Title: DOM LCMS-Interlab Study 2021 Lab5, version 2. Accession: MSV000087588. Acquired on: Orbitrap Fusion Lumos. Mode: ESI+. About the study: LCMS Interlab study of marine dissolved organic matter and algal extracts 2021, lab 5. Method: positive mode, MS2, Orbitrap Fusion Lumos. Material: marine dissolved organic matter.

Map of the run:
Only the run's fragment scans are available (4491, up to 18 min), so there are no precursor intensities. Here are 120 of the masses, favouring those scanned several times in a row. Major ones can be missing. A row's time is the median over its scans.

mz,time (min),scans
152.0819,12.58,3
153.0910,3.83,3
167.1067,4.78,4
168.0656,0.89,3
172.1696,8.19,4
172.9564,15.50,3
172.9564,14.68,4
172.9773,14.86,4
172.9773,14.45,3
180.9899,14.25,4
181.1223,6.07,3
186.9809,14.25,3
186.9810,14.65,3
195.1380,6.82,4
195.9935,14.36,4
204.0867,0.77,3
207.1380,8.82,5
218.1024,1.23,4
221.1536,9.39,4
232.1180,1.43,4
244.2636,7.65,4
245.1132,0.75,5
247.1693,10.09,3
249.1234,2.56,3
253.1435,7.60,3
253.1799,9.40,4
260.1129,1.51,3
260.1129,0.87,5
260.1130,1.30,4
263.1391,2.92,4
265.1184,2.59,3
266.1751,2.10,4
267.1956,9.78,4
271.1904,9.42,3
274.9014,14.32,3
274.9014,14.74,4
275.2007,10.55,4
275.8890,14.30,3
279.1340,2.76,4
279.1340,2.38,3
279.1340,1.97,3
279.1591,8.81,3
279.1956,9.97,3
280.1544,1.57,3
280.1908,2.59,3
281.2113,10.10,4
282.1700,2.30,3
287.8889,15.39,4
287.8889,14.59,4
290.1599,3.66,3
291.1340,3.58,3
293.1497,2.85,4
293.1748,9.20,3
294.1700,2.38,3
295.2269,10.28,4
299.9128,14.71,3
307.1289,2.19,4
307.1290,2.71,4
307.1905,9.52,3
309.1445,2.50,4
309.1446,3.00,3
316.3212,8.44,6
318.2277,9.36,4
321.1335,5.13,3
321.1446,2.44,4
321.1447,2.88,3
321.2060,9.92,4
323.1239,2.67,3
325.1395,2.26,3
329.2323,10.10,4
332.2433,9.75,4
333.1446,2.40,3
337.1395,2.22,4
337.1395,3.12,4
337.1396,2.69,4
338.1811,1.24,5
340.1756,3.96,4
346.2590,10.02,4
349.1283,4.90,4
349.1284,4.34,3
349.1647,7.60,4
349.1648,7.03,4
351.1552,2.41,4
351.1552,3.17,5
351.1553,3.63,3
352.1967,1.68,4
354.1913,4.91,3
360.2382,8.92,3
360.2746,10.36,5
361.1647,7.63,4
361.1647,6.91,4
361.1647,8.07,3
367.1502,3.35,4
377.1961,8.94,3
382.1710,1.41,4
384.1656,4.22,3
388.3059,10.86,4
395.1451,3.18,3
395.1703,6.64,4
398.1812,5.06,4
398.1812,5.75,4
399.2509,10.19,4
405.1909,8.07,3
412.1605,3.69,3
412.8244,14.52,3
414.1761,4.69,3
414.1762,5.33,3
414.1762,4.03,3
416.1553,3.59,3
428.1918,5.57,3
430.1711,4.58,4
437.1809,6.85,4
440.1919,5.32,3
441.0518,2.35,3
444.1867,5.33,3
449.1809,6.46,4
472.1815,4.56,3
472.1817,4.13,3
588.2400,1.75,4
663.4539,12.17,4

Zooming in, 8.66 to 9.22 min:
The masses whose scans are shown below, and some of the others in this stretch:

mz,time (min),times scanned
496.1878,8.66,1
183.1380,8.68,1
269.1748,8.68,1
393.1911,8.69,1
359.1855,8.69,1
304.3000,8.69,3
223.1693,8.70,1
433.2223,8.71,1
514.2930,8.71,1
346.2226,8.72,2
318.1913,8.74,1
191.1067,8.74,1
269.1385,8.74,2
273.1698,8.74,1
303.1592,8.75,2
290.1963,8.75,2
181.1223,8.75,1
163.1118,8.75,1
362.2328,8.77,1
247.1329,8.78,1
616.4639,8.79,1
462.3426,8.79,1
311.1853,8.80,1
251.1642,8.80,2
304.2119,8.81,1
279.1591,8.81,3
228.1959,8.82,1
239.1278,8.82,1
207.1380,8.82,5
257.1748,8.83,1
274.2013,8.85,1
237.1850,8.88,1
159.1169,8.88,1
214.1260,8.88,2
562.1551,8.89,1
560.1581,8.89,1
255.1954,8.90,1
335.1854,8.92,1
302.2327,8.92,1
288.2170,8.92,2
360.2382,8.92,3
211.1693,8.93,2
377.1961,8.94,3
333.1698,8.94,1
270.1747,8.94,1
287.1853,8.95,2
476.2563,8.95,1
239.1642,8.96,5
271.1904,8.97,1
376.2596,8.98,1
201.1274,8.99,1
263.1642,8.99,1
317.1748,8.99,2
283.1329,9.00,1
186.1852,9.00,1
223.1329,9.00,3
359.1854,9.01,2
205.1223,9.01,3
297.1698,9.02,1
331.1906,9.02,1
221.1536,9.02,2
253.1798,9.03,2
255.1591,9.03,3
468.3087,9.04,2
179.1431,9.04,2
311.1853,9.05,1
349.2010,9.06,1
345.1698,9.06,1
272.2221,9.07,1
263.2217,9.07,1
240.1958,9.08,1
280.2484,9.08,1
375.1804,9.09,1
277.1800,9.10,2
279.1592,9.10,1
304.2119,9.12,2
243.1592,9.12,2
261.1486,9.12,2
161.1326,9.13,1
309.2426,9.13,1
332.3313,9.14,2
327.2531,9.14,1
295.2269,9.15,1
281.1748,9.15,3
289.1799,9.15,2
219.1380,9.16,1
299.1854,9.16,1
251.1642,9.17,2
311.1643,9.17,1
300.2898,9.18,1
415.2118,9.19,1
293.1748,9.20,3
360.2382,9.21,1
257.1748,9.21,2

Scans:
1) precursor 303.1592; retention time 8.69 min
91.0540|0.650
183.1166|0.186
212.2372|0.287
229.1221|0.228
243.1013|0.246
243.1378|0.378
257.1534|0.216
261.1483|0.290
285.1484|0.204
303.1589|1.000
The ion is C18H23O4+.
Peak assignments:
  m/z 91.0540 C7H7+
  m/z 183.1166 C14H15+ loss of C4H8O4
  m/z 229.1221 C15H17O2+ loss of C3H6O2
  m/z 243.1013 C15H15O3+ loss of C3H8O
  m/z 243.1378 C16H19O2+ loss of C2H4O2
  m/z 257.1534 C17H21O2+ loss of CH2O2
  m/z 261.1483 C16H21O3+ loss of C2H2O
  m/z 285.1484 C18H21O3+ loss of H2O
  m/z 303.1589 C18H23O4+ precursor

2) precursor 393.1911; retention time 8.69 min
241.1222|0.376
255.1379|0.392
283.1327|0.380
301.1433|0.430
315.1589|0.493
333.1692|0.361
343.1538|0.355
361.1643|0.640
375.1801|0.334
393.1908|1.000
Likely formula C21H28O7 ([M+H]+, ion C21H29O7+).
Peak assignments:
  m/z 241.1222 C16H17O2+ loss of C5H12O5
  m/z 255.1379 C17H19O2+ loss of C4H10O5
  m/z 283.1327 C18H19O3+
  m/z 301.1433 C18H21O4+ loss of C3H8O3
  m/z 315.1589 C19H23O4+ loss of C2H6O3
  m/z 333.1692 C19H25O5+ loss of C2H4O2
  m/z 343.1538 C20H23O5+
  m/z 361.1643 C20H25O6+ loss of CH4O
  m/z 375.1801 C21H27O6+ loss of H2O
  m/z 393.1908 C21H29O7+ precursor

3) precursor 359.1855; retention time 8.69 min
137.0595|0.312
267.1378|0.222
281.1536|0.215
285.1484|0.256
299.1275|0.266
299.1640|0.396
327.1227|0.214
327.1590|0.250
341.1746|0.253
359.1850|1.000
The ion is C21H27O5+.
Peak assignments:
  m/z 137.0595 C8H9O2+
  m/z 267.1378 C18H19O2+ loss of C3H8O3
  m/z 281.1536 C19H21O2+ loss of C2H6O3
  m/z 285.1484 C18H21O3+ loss of C3H6O2
  m/z 299.1275 C18H19O4+ loss of C3H8O
  m/z 299.1640 C19H23O3+ loss of C2H4O2
  m/z 327.1590 C20H23O4+ loss of CH4O
  m/z 341.1746 C21H25O4+ loss of H2O
  m/z 359.1850 C21H27O5+ precursor

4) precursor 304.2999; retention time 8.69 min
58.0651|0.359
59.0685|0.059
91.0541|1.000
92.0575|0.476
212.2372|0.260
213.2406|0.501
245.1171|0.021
[M]+ of C21H38N: Benzododecinium, CCCCCCCCCCCC[N+](C)(C)Cc1ccccc1, or an isomer much like it. Class: Benzene and substituted derivatives.
Peak assignments:
  m/z 58.0651 C3H8N+
  m/z 91.0541 C7H7+
  m/z 212.2372 C14H30N+ loss of C7H8

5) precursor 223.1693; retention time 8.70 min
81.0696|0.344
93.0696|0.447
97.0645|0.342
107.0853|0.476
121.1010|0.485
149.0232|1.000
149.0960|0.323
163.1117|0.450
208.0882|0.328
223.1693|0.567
The ion is C14H23O2+.
Peak assignments:
  m/z 81.0696 C6H9+ loss of C8H14O2
  m/z 93.0696 C7H9+ loss of C7H14O2
  m/z 97.0645 C6H9O+ loss of C8H14O
  m/z 107.0853 C8H11+ loss of C6H12O2
  m/z 121.1010 C9H13+ loss of C5H10O2
  m/z 149.0960 C10H13O+ loss of C4H10O
  m/z 163.1117 C11H15O+ loss of C3H8O
  m/z 223.1693 C14H23O2+ precursor

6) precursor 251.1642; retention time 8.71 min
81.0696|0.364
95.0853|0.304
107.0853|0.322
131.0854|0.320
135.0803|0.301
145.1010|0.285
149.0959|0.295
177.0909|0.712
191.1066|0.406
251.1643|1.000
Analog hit: Walleminone | C=C1CC(O)C(O)C(C)C(=O)CC2C1CC2(C)C | [M+H-H2O]+ | delta +15.9949 | +O. That gives C15H23O3+. The link is tentative.
Peak assignments:
  m/z 81.0696 C6H9+ loss of C9H14O3
  m/z 95.0853 C7H11+ loss of C8H12O3
  m/z 107.0853 C8H11+ loss of C7H12O3
  m/z 131.0854 C10H11+ loss of C5H12O3
  m/z 135.0803 C9H11O+ loss of C6H12O2
  m/z 145.1010 C11H13+ loss of C4H10O3
  m/z 149.0959 C10H13O+ loss of C5H10O2
  m/z 177.0909 C11H13O2+ loss of C4H10O
  m/z 191.1066 C12H15O2+ loss of C3H8O
  m/z 251.1643 C15H23O3+ precursor

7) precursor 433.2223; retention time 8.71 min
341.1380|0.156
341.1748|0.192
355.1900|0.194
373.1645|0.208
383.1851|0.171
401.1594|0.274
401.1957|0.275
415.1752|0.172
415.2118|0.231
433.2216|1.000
The ion is C24H33O7+.
Peak assignments:
  m/z 341.1748 C21H25O4+ loss of C3H8O3
  m/z 355.1900 C22H27O4+ loss of C2H6O3
  m/z 373.1645 C21H25O6+ loss of C3H8O
  m/z 383.1851 C23H27O5+
  m/z 401.1957 C23H29O6+ loss of CH4O
  m/z 415.2118 C24H31O6+ loss of H2O
  m/z 433.2216 C24H33O7+ precursor

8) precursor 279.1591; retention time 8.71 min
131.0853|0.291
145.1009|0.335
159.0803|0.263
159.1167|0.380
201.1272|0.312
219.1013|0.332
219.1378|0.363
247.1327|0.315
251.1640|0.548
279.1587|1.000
The ion is C16H23O4+.
Peak assignments:
  m/z 131.0853 C10H11+ loss of C6H12O4
  m/z 145.1009 C11H13+ loss of C5H10O4
  m/z 159.0803 C11H11O+ loss of C5H12O3
  m/z 159.1167 C12H15+ loss of C4H8O4
  m/z 201.1272 C14H17O+ loss of C2H6O3
  m/z 219.1013 C13H15O3+ loss of C3H8O
  m/z 219.1378 C14H19O2+ loss of C2H4O2
  m/z 247.1327 C15H19O3+ loss of CH4O
  m/z 251.1640 C15H23O3+ loss of CO
  m/z 279.1587 C16H23O4+ precursor

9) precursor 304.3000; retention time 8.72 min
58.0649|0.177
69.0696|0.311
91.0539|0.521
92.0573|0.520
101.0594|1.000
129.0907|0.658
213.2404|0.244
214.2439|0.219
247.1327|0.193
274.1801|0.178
The ion is C21H38N+. This scan alone may not settle the call. Much of the strong signal is not assigned to this ion.

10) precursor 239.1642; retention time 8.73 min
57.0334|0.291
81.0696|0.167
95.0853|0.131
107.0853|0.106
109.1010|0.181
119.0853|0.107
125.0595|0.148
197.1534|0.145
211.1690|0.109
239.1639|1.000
The ion is C14H23O3+.
Peak assignments:
  m/z 57.0334 C3H5O+ loss of C11H18O2
  m/z 81.0696 C6H9+ loss of C8H14O3
  m/z 95.0853 C7H11+ loss of C7H12O3
  m/z 107.0853 C8H11+ loss of C6H12O3
  m/z 109.1010 C8H13+ loss of C6H10O3
  m/z 119.0853 C9H11+ loss of C5H12O3
  m/z 125.0595 C7H9O2+ loss of C7H14O
  m/z 197.1534 C12H21O2+ loss of C2H2O
  m/z 211.1690 C13H23O2+ loss of CO
  m/z 239.1639 C14H23O3+ precursor

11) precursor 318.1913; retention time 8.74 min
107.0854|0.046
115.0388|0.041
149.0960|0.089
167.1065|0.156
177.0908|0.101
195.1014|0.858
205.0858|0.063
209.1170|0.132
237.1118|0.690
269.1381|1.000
Likely formula C15H24O6 ([M+NH4]+, ion C15H28NO6+).
Peak assignments:
  m/z 107.0854 C8H11+
  m/z 115.0388 C5H7O3+
  m/z 149.0960 C10H13O+
  m/z 167.1065 C10H15O2+ loss of C5H13NO4
  m/z 205.0858 C12H13O3+
  m/z 209.1170 C12H17O3+
  m/z 237.1118 C13H17O4+
  m/z 269.1381 C14H21O5+

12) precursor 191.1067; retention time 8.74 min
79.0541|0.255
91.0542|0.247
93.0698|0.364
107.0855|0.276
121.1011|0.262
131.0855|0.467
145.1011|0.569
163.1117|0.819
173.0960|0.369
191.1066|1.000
The ion is C12H15O2+.
Peak assignments:
  m/z 79.0541 C6H7+ loss of C6H8O2
  m/z 91.0542 C7H7+ loss of C5H8O2
  m/z 93.0698 C7H9+ loss of C5H6O2
  m/z 107.0855 C8H11+ loss of C4H4O2
  m/z 121.1011 C9H13+ loss of C3H2O2
  m/z 131.0855 C10H11+ loss of C2H4O2
  m/z 145.1011 C11H13+ loss of CH2O2
  m/z 163.1117 C11H15O+ loss of CO
  m/z 173.0960 C12H13O+ loss of H2O
  m/z 191.1066 C12H15O2+ precursor

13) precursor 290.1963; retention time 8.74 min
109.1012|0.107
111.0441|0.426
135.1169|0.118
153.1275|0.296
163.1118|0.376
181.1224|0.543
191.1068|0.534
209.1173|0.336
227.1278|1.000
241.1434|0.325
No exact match. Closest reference: 4-Oxododecanedioic acid, O=C(O)CCCCCCCC(=O)CCC(=O)O ([M+NH4]+ 262.1649), shifted by +28.0313 (+C2H4). Ion C14H28NO5+, neutral C14H24O5. Most simply C2H4 more (chain two carbons longer, or two methyls), position undetermined. The formula is firmer than the structure.
Peak assignments:
  m/z 109.1012 C8H13+ loss of C6H15NO5
  m/z 111.0441 C6H7O2+
  m/z 135.1169 C10H15+
  m/z 153.1275 C10H17O+ loss of C4H11NO4
  m/z 163.1118 C11H15O+
  m/z 181.1224 C11H17O2+
  m/z 191.1068 C12H15O2+
  m/z 209.1173 C12H17O3+
  m/z 227.1278 C12H19O4+

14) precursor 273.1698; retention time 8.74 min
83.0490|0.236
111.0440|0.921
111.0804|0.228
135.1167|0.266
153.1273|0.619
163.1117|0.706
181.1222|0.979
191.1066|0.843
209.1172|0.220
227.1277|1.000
Appears at about the same time as scan 13, and together they fit one molecule, C14H24O5, as [M+NH4]+ there and [M+H]+ here. The ion is then C14H25O5+.
Peak assignments:
  m/z 83.0490 C5H7O+ loss of C9H18O4
  m/z 111.0440 C6H7O2+ loss of C8H18O3
  m/z 111.0804 C7H11O+ loss of C7H14O4
  m/z 135.1167 C10H15+ loss of C4H10O5
  m/z 153.1273 C10H17O+ loss of C4H8O4
  m/z 163.1117 C11H15O+
  m/z 181.1222 C11H17O2+ loss of C3H8O3
  m/z 191.1066 C12H15O2+
  m/z 209.1172 C12H17O3+
  m/z 227.1277 C12H19O4+ loss of C2H6O

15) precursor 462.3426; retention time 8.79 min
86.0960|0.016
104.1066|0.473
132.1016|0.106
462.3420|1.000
The ion is C24H48NO7+.
Peak assignments:
  m/z 104.1066 C5H14NO+
  m/z 132.1016 C6H14NO2+
  m/z 462.3420 C24H48NO7+ precursor

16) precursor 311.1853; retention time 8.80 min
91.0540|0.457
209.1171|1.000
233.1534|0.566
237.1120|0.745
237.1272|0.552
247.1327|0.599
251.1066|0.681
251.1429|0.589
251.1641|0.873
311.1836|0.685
The ion is C17H27O5+.
Peak assignments:
  m/z 91.0540 C7H7+
  m/z 209.1171 C12H17O3+ loss of C5H10O2
  m/z 233.1534 C15H21O2+ loss of C2H6O3
  m/z 237.1120 C13H17O4+ loss of C4H10O
  m/z 247.1327 C15H19O3+
  m/z 251.1641 C15H23O3+ loss of C2H4O2
  m/z 311.1836 C17H27O5+ precursor

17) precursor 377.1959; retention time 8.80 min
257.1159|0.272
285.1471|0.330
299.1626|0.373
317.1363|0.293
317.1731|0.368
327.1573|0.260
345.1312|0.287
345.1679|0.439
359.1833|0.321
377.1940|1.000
Likely formula C21H28O6 ([M+H]+, ion C21H29O6+).
Peak assignments:
  m/z 257.1159 C16H17O3+ loss of C5H12O3
  m/z 377.1940 C21H29O6+ precursor

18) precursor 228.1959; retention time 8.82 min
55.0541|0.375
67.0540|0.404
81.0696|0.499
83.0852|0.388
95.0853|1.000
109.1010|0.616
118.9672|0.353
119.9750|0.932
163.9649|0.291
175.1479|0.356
The ion is C13H26NO2+.
Peak assignments:
  m/z 55.0541 C4H7+ loss of C9H19NO2
  m/z 67.0540 C5H7+ loss of C8H19NO2
  m/z 81.0696 C6H9+ loss of C7H17NO2
  m/z 83.0852 C6H11+ loss of C7H15NO2
  m/z 95.0853 C7H11+ loss of C6H15NO2
  m/z 109.1010 C8H13+ loss of C5H13NO2
  m/z 175.1479 C13H19+ loss of 2 H2O + NH3

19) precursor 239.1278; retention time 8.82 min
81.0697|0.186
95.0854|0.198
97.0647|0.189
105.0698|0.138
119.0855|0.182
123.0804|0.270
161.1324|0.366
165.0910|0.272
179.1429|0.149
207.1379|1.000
Likely formula C13H18O4 ([M+H]+, ion C13H19O4+).
Peak assignments:
  m/z 81.0697 C6H9+ loss of C7H10O4
  m/z 95.0854 C7H11+ loss of C6H8O4
  m/z 97.0647 C6H9O+ loss of C7H10O3
  m/z 105.0698 C8H9+ loss of C5H10O4
  m/z 119.0855 C9H11+ loss of C4H8O4
  m/z 123.0804 C8H11O+ loss of C5H8O3
  m/z 161.1324 C12H17+ loss of CH2O4
  m/z 165.0910 C10H13O2+ loss of C3H6O2

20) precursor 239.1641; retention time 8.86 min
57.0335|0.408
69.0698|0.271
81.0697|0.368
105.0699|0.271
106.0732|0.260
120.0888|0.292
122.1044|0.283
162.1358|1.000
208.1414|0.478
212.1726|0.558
Ion formula probably C14H23O3+. Much of the strong signal is not assigned to this ion.

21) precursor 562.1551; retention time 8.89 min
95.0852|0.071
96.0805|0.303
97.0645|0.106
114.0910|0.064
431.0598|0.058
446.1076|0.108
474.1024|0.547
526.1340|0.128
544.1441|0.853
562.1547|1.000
C26H28NO13+ fits the precursor's mass; [M+H]+ of C26H27NO13. Structure not assigned.
Peak assignments:
  m/z 95.0852 C7H11+
  m/z 96.0805 C6H10N+
  m/z 97.0645 C6H9O+
  m/z 114.0910 C6H12NO+
  m/z 431.0598 C20H15O11+ loss of C6H13NO2
  m/z 446.1076 C21H20NO10+ loss of C5H8O3
  m/z 474.1024 C22H20NO11+ loss of C4H8O2
  m/z 526.1340 C26H24NO11+ loss of 2 H2O
  m/z 544.1441 C26H26NO12+ loss of H2O
  m/z 562.1547 C26H28NO13+ precursor

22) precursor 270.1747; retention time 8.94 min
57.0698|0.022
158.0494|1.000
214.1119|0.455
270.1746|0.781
Likely formula C12H23N5S ([M+H]+, ion C12H24N5S+).
Chance of each structure for C12H23N5S [M+H]+:
  CSc1nc(NC(C)(C)C)nc(NC(C)(C)C)n1 0.45
  other 0.55
Peak assignments:
  m/z 214.1119 C8H16N5S+ loss of C4H8
  m/z 270.1746 C12H24N5S+ precursor

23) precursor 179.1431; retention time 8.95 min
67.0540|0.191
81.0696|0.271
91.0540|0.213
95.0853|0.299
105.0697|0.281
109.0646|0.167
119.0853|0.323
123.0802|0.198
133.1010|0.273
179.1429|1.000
The ion is C12H19O+.
Peak assignments:
  m/z 67.0540 C5H7+ loss of C7H12O
  m/z 81.0696 C6H9+ loss of C6H10O
  m/z 91.0540 C7H7+ loss of C5H12O
  m/z 95.0853 C7H11+ loss of C5H8O
  m/z 105.0697 C8H9+ loss of C4H10O
  m/z 109.0646 C7H9O+ loss of C5H10
  m/z 119.0853 C9H11+ loss of C3H8O
  m/z 123.0802 C8H11O+ loss of C4H8
  m/z 133.1010 C10H13+ loss of C2H6O
  m/z 179.1429 C12H19O+ precursor

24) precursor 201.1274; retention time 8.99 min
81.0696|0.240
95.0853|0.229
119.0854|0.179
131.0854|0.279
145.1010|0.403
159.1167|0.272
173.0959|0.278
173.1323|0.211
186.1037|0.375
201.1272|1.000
The ion is C14H17O+.
Peak assignments:
  m/z 81.0696 C6H9+ loss of C8H8O
  m/z 95.0853 C7H11+ loss of C7H6O
  m/z 119.0854 C9H11+ loss of C5H6O
  m/z 131.0854 C10H11+ loss of C4H6O
  m/z 145.1010 C11H13+ loss of C3H4O
  m/z 159.1167 C12H15+ loss of C2H2O
  m/z 173.0959 C12H13O+ loss of C2H4
  m/z 173.1323 C13H17+ loss of CO
  m/z 186.1037 C13H14O+•
  m/z 201.1272 C14H17O+ precursor

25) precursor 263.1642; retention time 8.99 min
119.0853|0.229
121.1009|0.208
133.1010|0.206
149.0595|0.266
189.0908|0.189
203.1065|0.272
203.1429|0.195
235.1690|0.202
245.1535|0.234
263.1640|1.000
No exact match. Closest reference: artemisinin, CC1CCC2C(C)C(=O)OC3OC4(C)CCC1C32OO4 ([M+H-H2O]+ 265.1434), shifted by -1.9793 (+CH2 -O). Ion formula C16H23O3+. The formula is firmer than the structure.
Peak assignments:
  m/z 119.0853 C9H11+ loss of C7H12O3
  m/z 121.1009 C9H13+ loss of C7H10O3
  m/z 133.1010 C10H13+ loss of C6H10O3
  m/z 189.0908 C12H13O2+ loss of C4H10O
  m/z 203.1429 C14H19O+ loss of C2H4O2
  m/z 235.1690 C15H23O2+ loss of CO
  m/z 245.1535 C16H21O2+ loss of H2O
  m/z 263.1640 C16H23O3+ precursor

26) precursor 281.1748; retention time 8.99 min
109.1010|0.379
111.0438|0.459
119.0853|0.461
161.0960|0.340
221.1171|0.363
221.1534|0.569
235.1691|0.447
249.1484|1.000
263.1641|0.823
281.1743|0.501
The ion is C16H25O4+.
Peak assignments:
  m/z 109.1010 C8H13+ loss of C8H12O4
  m/z 111.0438 C6H7O2+ loss of C10H18O2
  m/z 119.0853 C9H11+ loss of C7H14O4
  m/z 161.0960 C11H13O+ loss of C5H12O3
  m/z 221.1171 C13H17O3+ loss of C3H8O
  m/z 221.1534 C14H21O2+ loss of C2H4O2
  m/z 235.1691 C15H23O2+ loss of CH2O2
  m/z 249.1484 C15H21O3+ loss of CH4O
  m/z 263.1641 C16H23O3+ loss of H2O
  m/z 281.1743 C16H25O4+ precursor

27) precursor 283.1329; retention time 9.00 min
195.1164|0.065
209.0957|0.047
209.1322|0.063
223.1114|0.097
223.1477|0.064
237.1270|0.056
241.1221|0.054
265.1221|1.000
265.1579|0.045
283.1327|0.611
The ion is C18H19O3+. Possibly formed in the source.
Peak assignments:
  m/z 195.1164 C15H15+ loss of C3H4O3
  m/z 209.0957 C15H13O+ loss of C3H6O2
  m/z 209.1322 C16H17+ loss of C2H2O3
  m/z 223.1114 C16H15O+ loss of C2H4O2
  m/z 237.1270 C17H17O+ loss of CH2O2
  m/z 241.1221 C16H17O2+ loss of C2H2O
  m/z 265.1221 C18H17O2+ loss of H2O
  m/z 283.1327 C18H19O3+ precursor

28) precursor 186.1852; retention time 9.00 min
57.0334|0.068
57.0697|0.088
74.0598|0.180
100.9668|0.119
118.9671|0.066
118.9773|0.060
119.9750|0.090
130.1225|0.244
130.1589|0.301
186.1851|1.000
Likely formula C11H23NO ([M+H]+, ion C11H24NO+).
Chance of each structure for C11H23NO [M+H]+:
  N,N-dibutylpropanamide, CCCCN(CCCC)C(=O)CC 0.25
  other 0.75
Peak assignments:
  m/z 57.0334 C3H5O+ loss of C8H19N
  m/z 57.0697 C4H9+ loss of C7H15NO
  m/z 74.0598 C3H8NO+ loss of C8H16
  m/z 130.1225 C7H16NO+ loss of C4H8
  m/z 130.1589 C8H20N+ loss of C3H4O
  m/z 186.1851 C11H24NO+ precursor

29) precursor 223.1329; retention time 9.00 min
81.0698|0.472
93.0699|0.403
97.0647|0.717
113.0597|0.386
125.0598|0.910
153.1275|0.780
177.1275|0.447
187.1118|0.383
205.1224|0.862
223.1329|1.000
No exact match. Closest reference: 2-(6-hydroxy-6-methyloctyl)-2H-furan-5-one, CCC(C)(O)CCCCCC1C=CC(=O)O1 ([M+H-H2O]+ 209.1536), shifted by +13.9793 (+O -H2). That gives C13H19O3+. The link is tentative.
Peak assignments:
  m/z 81.0698 C6H9+ loss of C7H10O3
  m/z 93.0699 C7H9+ loss of C6H10O3
  m/z 97.0647 C6H9O+ loss of C7H10O2
  m/z 113.0597 C6H9O2+ loss of C7H10O
  m/z 125.0598 C7H9O2+ loss of C6H10O
  m/z 177.1275 C12H17O+ loss of CH2O2
  m/z 187.1118 C13H15O+ loss of 2 H2O
  m/z 205.1224 C13H17O2+ loss of H2O
  m/z 223.1329 C13H19O3+ precursor

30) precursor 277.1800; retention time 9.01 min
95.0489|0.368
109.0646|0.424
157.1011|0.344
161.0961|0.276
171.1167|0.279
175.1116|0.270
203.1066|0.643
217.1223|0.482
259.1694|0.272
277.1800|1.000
The ion is C17H25O3+.
Peak assignments:
  m/z 95.0489 C6H7O+ loss of C11H18O2
  m/z 109.0646 C7H9O+ loss of C10H16O2
  m/z 157.1011 C12H13+ loss of C5H12O3
  m/z 161.0961 C11H13O+ loss of C6H12O2
  m/z 171.1167 C13H15+ loss of C4H10O3
  m/z 175.1116 C12H15O+ loss of C5H10O2
  m/z 203.1066 C13H15O2+ loss of C4H10O
  m/z 217.1223 C14H17O2+ loss of C3H8O
  m/z 259.1694 C17H23O2+ loss of H2O
  m/z 277.1800 C17H25O3+ precursor

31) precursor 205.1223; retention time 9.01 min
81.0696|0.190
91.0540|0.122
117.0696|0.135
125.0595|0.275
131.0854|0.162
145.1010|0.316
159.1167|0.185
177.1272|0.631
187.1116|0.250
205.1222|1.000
The ion is C13H17O2+.
Peak assignments:
  m/z 81.0696 C6H9+ loss of C7H8O2
  m/z 91.0540 C7H7+ loss of C6H10O2
  m/z 117.0696 C9H9+ loss of C4H8O2
  m/z 125.0595 C7H9O2+ loss of C6H8
  m/z 131.0854 C10H11+ loss of C3H6O2
  m/z 145.1010 C11H13+ loss of C2H4O2
  m/z 159.1167 C12H15+ loss of CH2O2
  m/z 177.1272 C12H17O+ loss of CO
  m/z 187.1116 C13H15O+ loss of H2O
  m/z 205.1222 C13H17O2+ precursor

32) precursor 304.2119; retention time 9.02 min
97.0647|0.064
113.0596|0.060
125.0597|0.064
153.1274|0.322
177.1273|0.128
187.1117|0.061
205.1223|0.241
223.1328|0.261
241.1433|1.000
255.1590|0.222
Likely formula C15H26O5 ([M+NH4]+, ion C15H30NO5+).
Peak assignments:
  m/z 97.0647 C6H9O+
  m/z 113.0596 C6H9O2+ loss of C9H21NO3
  m/z 125.0597 C7H9O2+
  m/z 153.1274 C10H17O+ loss of C5H13NO4
  m/z 177.1273 C12H17O+
  m/z 187.1117 C13H15O+
  m/z 205.1223 C13H17O2+
  m/z 223.1328 C13H19O3+
  m/z 241.1433 C13H21O4+
  m/z 255.1590 C14H23O4+

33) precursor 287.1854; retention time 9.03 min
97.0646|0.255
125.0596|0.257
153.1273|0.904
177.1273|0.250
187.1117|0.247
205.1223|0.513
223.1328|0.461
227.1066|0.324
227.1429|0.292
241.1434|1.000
Likely formula C15H26O5 ([M+H]+, ion C15H27O5+).
Peak assignments:
  m/z 97.0646 C6H9O+ loss of C9H18O4
  m/z 125.0596 C7H9O2+ loss of C8H18O3
  m/z 153.1273 C10H17O+ loss of C5H10O4
  m/z 177.1273 C12H17O+
  m/z 187.1117 C13H15O+
  m/z 205.1223 C13H17O2+
  m/z 223.1328 C13H19O3+
  m/z 241.1434 C13H21O4+ loss of C2H6O

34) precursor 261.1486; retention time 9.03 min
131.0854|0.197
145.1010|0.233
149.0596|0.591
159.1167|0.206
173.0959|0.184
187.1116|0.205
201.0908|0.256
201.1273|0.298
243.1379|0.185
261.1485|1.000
The ion is C16H21O3+.
Peak assignments:
  m/z 131.0854 C10H11+ loss of C6H10O3
  m/z 145.1010 C11H13+ loss of C5H8O3
  m/z 149.0596 C9H9O2+ loss of C7H12O
  m/z 159.1167 C12H15+ loss of C4H6O3
  m/z 173.0959 C12H13O+ loss of C4H8O2
  m/z 187.1116 C13H15O+ loss of C3H6O2
  m/z 201.0908 C13H13O2+ loss of C3H8O
  m/z 201.1273 C14H17O+ loss of C2H4O2
  m/z 243.1379 C16H19O2+ loss of H2O
  m/z 261.1485 C16H21O3+ precursor

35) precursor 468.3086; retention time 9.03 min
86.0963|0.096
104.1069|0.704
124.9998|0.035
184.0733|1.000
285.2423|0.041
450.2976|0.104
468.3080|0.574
Level 3: LPC 14:0 | C22H46NO7P | [M+H]+.
Peak assignments:
  m/z 86.0963 C5H12N+
  m/z 104.1069 C5H14NO+
  m/z 184.0733 C5H15NO4P+
  m/z 285.2423 C17H33O3+ loss of C5H14NO4P
  m/z 450.2976 C22H45NO6P+ loss of H2O
  m/z 468.3080 C22H47NO7P+ precursor

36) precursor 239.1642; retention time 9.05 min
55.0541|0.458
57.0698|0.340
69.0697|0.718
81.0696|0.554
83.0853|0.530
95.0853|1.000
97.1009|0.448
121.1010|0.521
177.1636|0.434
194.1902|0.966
The ion is C14H23O3+.
Peak assignments:
  m/z 55.0541 C4H7+ loss of C10H16O3
  m/z 57.0698 C4H9+ loss of C10H14O3
  m/z 69.0697 C5H9+ loss of C9H14O3
  m/z 81.0696 C6H9+ loss of C8H14O3
  m/z 83.0853 C6H11+ loss of C8H12O3
  m/z 95.0853 C7H11+ loss of C7H12O3
  m/z 97.1009 C7H13+ loss of C7H10O3
  m/z 121.1010 C9H13+ loss of C5H10O3
  m/z 177.1636 C13H21+ loss of CH2O3

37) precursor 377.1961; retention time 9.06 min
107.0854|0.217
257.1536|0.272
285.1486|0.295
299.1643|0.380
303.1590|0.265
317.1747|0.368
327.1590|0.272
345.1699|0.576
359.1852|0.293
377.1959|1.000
Likely formula C21H28O6 ([M+H]+, ion C21H29O6+).
Peak assignments:
  m/z 107.0854 C8H11+
  m/z 257.1536 C17H21O2+ loss of C4H8O4
  m/z 285.1486 C18H21O3+ loss of C3H8O3
  m/z 299.1643 C19H23O3+ loss of C2H6O3
  m/z 303.1590 C18H23O4+ loss of C3H6O2
  m/z 317.1747 C19H25O4+ loss of C2H4O2
  m/z 327.1590 C20H23O4+
  m/z 345.1699 C20H25O5+ loss of CH4O
  m/z 359.1852 C21H27O5+ loss of H2O
  m/z 377.1959 C21H29O6+ precursor

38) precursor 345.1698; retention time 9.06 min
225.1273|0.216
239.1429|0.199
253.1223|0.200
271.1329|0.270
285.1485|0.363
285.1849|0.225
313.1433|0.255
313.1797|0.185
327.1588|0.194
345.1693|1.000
The ion is C20H25O5+.
Peak assignments:
  m/z 225.1273 C16H17O+ loss of C4H8O4
  m/z 239.1429 C17H19O+ loss of C3H6O4
  m/z 253.1223 C17H17O2+ loss of C3H8O3
  m/z 271.1329 C17H19O3+ loss of C3H6O2
  m/z 285.1485 C18H21O3+ loss of C2H4O2
  m/z 313.1433 C19H21O4+ loss of CH4O
  m/z 327.1588 C20H23O4+ loss of H2O
  m/z 345.1693 C20H25O5+ precursor

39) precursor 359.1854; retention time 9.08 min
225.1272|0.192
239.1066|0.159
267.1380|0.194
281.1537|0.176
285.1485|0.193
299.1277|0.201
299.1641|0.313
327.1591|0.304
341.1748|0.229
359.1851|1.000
This mass peaks at the same time as that of scan 17, and together they fit one molecule, C21H28O6, as [M+H]+ there and [M+H-H2O]+ here. That would make the ion C21H27O5+.
Peak assignments:
  m/z 225.1272 C16H17O+ loss of C5H10O4
  m/z 239.1066 C16H15O2+ loss of C5H12O3
  m/z 267.1380 C18H19O2+ loss of C3H8O3
  m/z 281.1537 C19H21O2+ loss of C2H6O3
  m/z 285.1485 C18H21O3+ loss of C3H6O2
  m/z 299.1277 C18H19O4+ loss of C3H8O
  m/z 299.1641 C19H23O3+ loss of C2H4O2
  m/z 327.1591 C20H23O4+ loss of CH4O
  m/z 341.1748 C21H25O4+ loss of H2O
  m/z 359.1851 C21H27O5+ precursor

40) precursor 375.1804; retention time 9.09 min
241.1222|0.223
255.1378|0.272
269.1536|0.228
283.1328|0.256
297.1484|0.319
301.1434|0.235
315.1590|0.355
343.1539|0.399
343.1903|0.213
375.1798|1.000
The ion is C21H27O6+.
Peak assignments:
  m/z 241.1222 C16H17O2+ loss of C5H10O4
  m/z 255.1378 C17H19O2+ loss of C4H8O4
  m/z 269.1536 C18H21O2+ loss of C3H6O4
  m/z 283.1328 C18H19O3+ loss of C3H8O3
  m/z 297.1484 C19H21O3+ loss of C2H6O3
  m/z 301.1434 C18H21O4+ loss of C3H6O2
  m/z 315.1590 C19H23O4+ loss of C2H4O2
  m/z 343.1539 C20H23O5+ loss of CH4O
  m/z 375.1798 C21H27O6+ precursor

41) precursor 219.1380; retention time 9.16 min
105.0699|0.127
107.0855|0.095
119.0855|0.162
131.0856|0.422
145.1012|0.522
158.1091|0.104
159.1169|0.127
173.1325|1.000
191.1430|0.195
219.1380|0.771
Level 3: related to the [M+H]+ ion of Atractylenolide I, C=C1CCCC2(C)C=C3OC(=O)C(C)=C3CC12, with -C (-12.0000 Da). Formula C14H18O2, [M+H]+. The scaffold is a hypothesis.
Peak assignments:
  m/z 105.0699 C8H9+ loss of C6H10O2
  m/z 107.0855 C8H11+ loss of C6H8O2
  m/z 119.0855 C9H11+ loss of C5H8O2
  m/z 131.0856 C10H11+ loss of C4H8O2
  m/z 145.1012 C11H13+ loss of C3H6O2
  m/z 158.1091 C12H14+•
  m/z 159.1169 C12H15+ loss of C2H4O2
  m/z 173.1325 C13H17+ loss of CH2O2
  m/z 219.1380 C14H19O2+ precursor

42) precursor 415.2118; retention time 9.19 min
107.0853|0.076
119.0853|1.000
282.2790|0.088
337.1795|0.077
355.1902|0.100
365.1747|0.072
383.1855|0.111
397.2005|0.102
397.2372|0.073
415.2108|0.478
The ion is C24H31O6+.
Peak assignments:
  m/z 107.0853 C8H11+
  m/z 119.0853 C9H11+
  m/z 337.1795 C22H25O3+ loss of C2H6O3
  m/z 355.1902 C22H27O4+ loss of C2H4O2
  m/z 365.1747 C23H25O4+
  m/z 383.1855 C23H27O5+ loss of CH4O
  m/z 397.2005 C24H29O5+ loss of H2O
  m/z 415.2108 C24H31O6+ precursor

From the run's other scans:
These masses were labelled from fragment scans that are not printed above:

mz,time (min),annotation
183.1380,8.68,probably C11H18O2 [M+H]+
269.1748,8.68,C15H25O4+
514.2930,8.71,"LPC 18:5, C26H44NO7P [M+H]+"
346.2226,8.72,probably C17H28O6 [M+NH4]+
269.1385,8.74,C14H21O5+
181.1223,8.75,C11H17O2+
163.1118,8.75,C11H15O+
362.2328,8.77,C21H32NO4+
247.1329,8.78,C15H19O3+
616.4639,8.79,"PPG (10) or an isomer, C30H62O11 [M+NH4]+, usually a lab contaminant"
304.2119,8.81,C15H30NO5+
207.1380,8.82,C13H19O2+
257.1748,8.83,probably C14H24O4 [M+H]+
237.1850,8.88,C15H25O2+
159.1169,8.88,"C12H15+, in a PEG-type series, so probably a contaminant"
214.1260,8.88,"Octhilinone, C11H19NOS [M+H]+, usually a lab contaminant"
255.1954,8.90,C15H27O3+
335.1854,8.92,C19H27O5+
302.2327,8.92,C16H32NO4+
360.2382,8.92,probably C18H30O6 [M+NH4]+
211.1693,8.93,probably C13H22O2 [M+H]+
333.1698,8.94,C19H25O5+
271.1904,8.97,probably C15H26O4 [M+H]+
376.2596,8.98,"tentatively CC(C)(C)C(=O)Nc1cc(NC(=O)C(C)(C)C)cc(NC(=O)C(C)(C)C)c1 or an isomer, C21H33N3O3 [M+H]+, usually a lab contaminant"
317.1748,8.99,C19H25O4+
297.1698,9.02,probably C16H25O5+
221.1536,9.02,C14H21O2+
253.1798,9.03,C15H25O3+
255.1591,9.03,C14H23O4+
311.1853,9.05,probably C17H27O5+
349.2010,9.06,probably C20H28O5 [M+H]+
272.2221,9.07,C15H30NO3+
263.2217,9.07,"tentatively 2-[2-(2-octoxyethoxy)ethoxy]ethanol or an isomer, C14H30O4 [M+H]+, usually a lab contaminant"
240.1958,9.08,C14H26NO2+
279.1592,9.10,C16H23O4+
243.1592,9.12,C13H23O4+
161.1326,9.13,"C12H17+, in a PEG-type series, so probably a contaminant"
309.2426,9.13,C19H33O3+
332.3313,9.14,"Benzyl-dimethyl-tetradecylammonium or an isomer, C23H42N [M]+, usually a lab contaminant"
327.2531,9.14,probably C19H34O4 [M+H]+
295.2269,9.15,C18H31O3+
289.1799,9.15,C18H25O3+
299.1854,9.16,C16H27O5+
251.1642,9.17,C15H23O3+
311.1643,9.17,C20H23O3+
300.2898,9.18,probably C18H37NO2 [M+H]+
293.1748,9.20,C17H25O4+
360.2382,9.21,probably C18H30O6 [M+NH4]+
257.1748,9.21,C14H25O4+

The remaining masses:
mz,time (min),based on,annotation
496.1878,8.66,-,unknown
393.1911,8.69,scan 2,probably C21H28O7 [M+H]+
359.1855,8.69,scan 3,C21H27O5+
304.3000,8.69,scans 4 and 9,"Benzododecinium or an isomer, C21H38N [M]+, usually a lab contaminant"
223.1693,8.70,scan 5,C14H23O2+
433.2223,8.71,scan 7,C24H33O7+
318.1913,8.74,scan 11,probably C15H24O6 [M+NH4]+
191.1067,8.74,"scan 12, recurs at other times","C12H15O2+ (perhaps background, or a peak's tail)"
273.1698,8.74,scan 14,probably C14H24O5 [M+H]+
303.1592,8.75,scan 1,C18H23O4+
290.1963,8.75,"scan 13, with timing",probably [M+NH4]+ of the molecule that gives 273.1698 (C14H24O5)
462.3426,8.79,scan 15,C24H48NO7+
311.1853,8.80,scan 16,C17H27O5+
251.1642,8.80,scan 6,C15H23O3+
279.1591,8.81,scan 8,C16H23O4+
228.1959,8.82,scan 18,C13H26NO2+
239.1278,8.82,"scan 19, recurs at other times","probably C13H18O4 [M+H]+ (perhaps background, or a peak's tail)"
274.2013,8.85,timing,probably [M+NH4]+ of the molecule that gives 257.1748 (C14H24O4)
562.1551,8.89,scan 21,probably C26H27NO13 [M+H]+
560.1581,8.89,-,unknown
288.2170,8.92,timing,probably [M+NH4]+ of the molecule that gives 271.1904 (C15H26O4)
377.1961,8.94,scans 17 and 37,probably C21H28O6 [M+H]+
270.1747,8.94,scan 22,probably C12H23N5S [M+H]+
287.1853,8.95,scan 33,probably C15H26O5 [M+H]+
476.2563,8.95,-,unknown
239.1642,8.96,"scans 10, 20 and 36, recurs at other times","C14H23O3+ (perhaps background, or a peak's tail)"
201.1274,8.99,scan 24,C14H17O+
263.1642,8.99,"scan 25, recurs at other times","C16H23O3+ (perhaps background, or a peak's tail)"
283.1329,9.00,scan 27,C18H19O3+
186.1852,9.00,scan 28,probably C11H23NO [M+H]+
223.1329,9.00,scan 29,C13H19O3+
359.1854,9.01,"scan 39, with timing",probably [M+H-H2O]+ of the molecule that gives 377.1961 (C21H28O6)
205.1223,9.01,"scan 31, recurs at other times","C13H17O2+ (perhaps background, or a peak's tail)"
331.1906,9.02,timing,probably [M+H-H2O]+ of the molecule that gives 349.2010 (C20H28O5)
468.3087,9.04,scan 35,"LPC 14:0, C22H46NO7P [M+H]+"
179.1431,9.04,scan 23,C12H19O+
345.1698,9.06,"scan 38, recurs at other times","C20H25O5+ (perhaps background, or a peak's tail)"
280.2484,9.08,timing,"probably [M+NH4]+ of the molecule that gives 263.2217 (tentatively 2-[2-(2-octoxyethoxy)ethoxy]ethanol or an isomer), usually a lab contaminant"
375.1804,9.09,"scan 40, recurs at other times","C21H27O6+ (perhaps background, or a peak's tail)"
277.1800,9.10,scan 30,C17H25O3+
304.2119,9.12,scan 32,probably C15H26O5 [M+NH4]+
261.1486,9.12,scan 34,C16H21O3+
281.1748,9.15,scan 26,C16H25O4+
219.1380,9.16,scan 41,probably C14H18O2 [M+H]+
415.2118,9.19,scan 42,C24H31O6+

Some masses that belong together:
- At 8.74 min, 2 masses probably come from one molecule, C14H24O5: 273.1698 [M+H]+ and 290.1963 [M+NH4]+.
- At 8.83 min, 2 masses probably come from one molecule, C14H24O4: 257.1748 [M+H]+ and 274.2013 [M+NH4]+.
- At 8.94 min, 2 masses probably come from one molecule, C21H28O6: 377.1961 [M+H]+ and 359.1854 [M+H-H2O]+.
- At 8.97 min, 2 masses probably come from one molecule, C15H26O4: 271.1904 [M+H]+ and 288.2170 [M+NH4]+.
- At 9.06 min, 2 masses probably come from one molecule, C20H28O5: 349.2010 [M+H]+ and 331.1906 [M+H-H2O]+.
- At 9.07 min, 2 masses probably come from one molecule, tentatively 2-[2-(2-octoxyethoxy)ethoxy]ethanol or an isomer (C14H30O4), usually a lab contaminant: 263.2217 [M+H]+ and 280.2484 [M+NH4]+.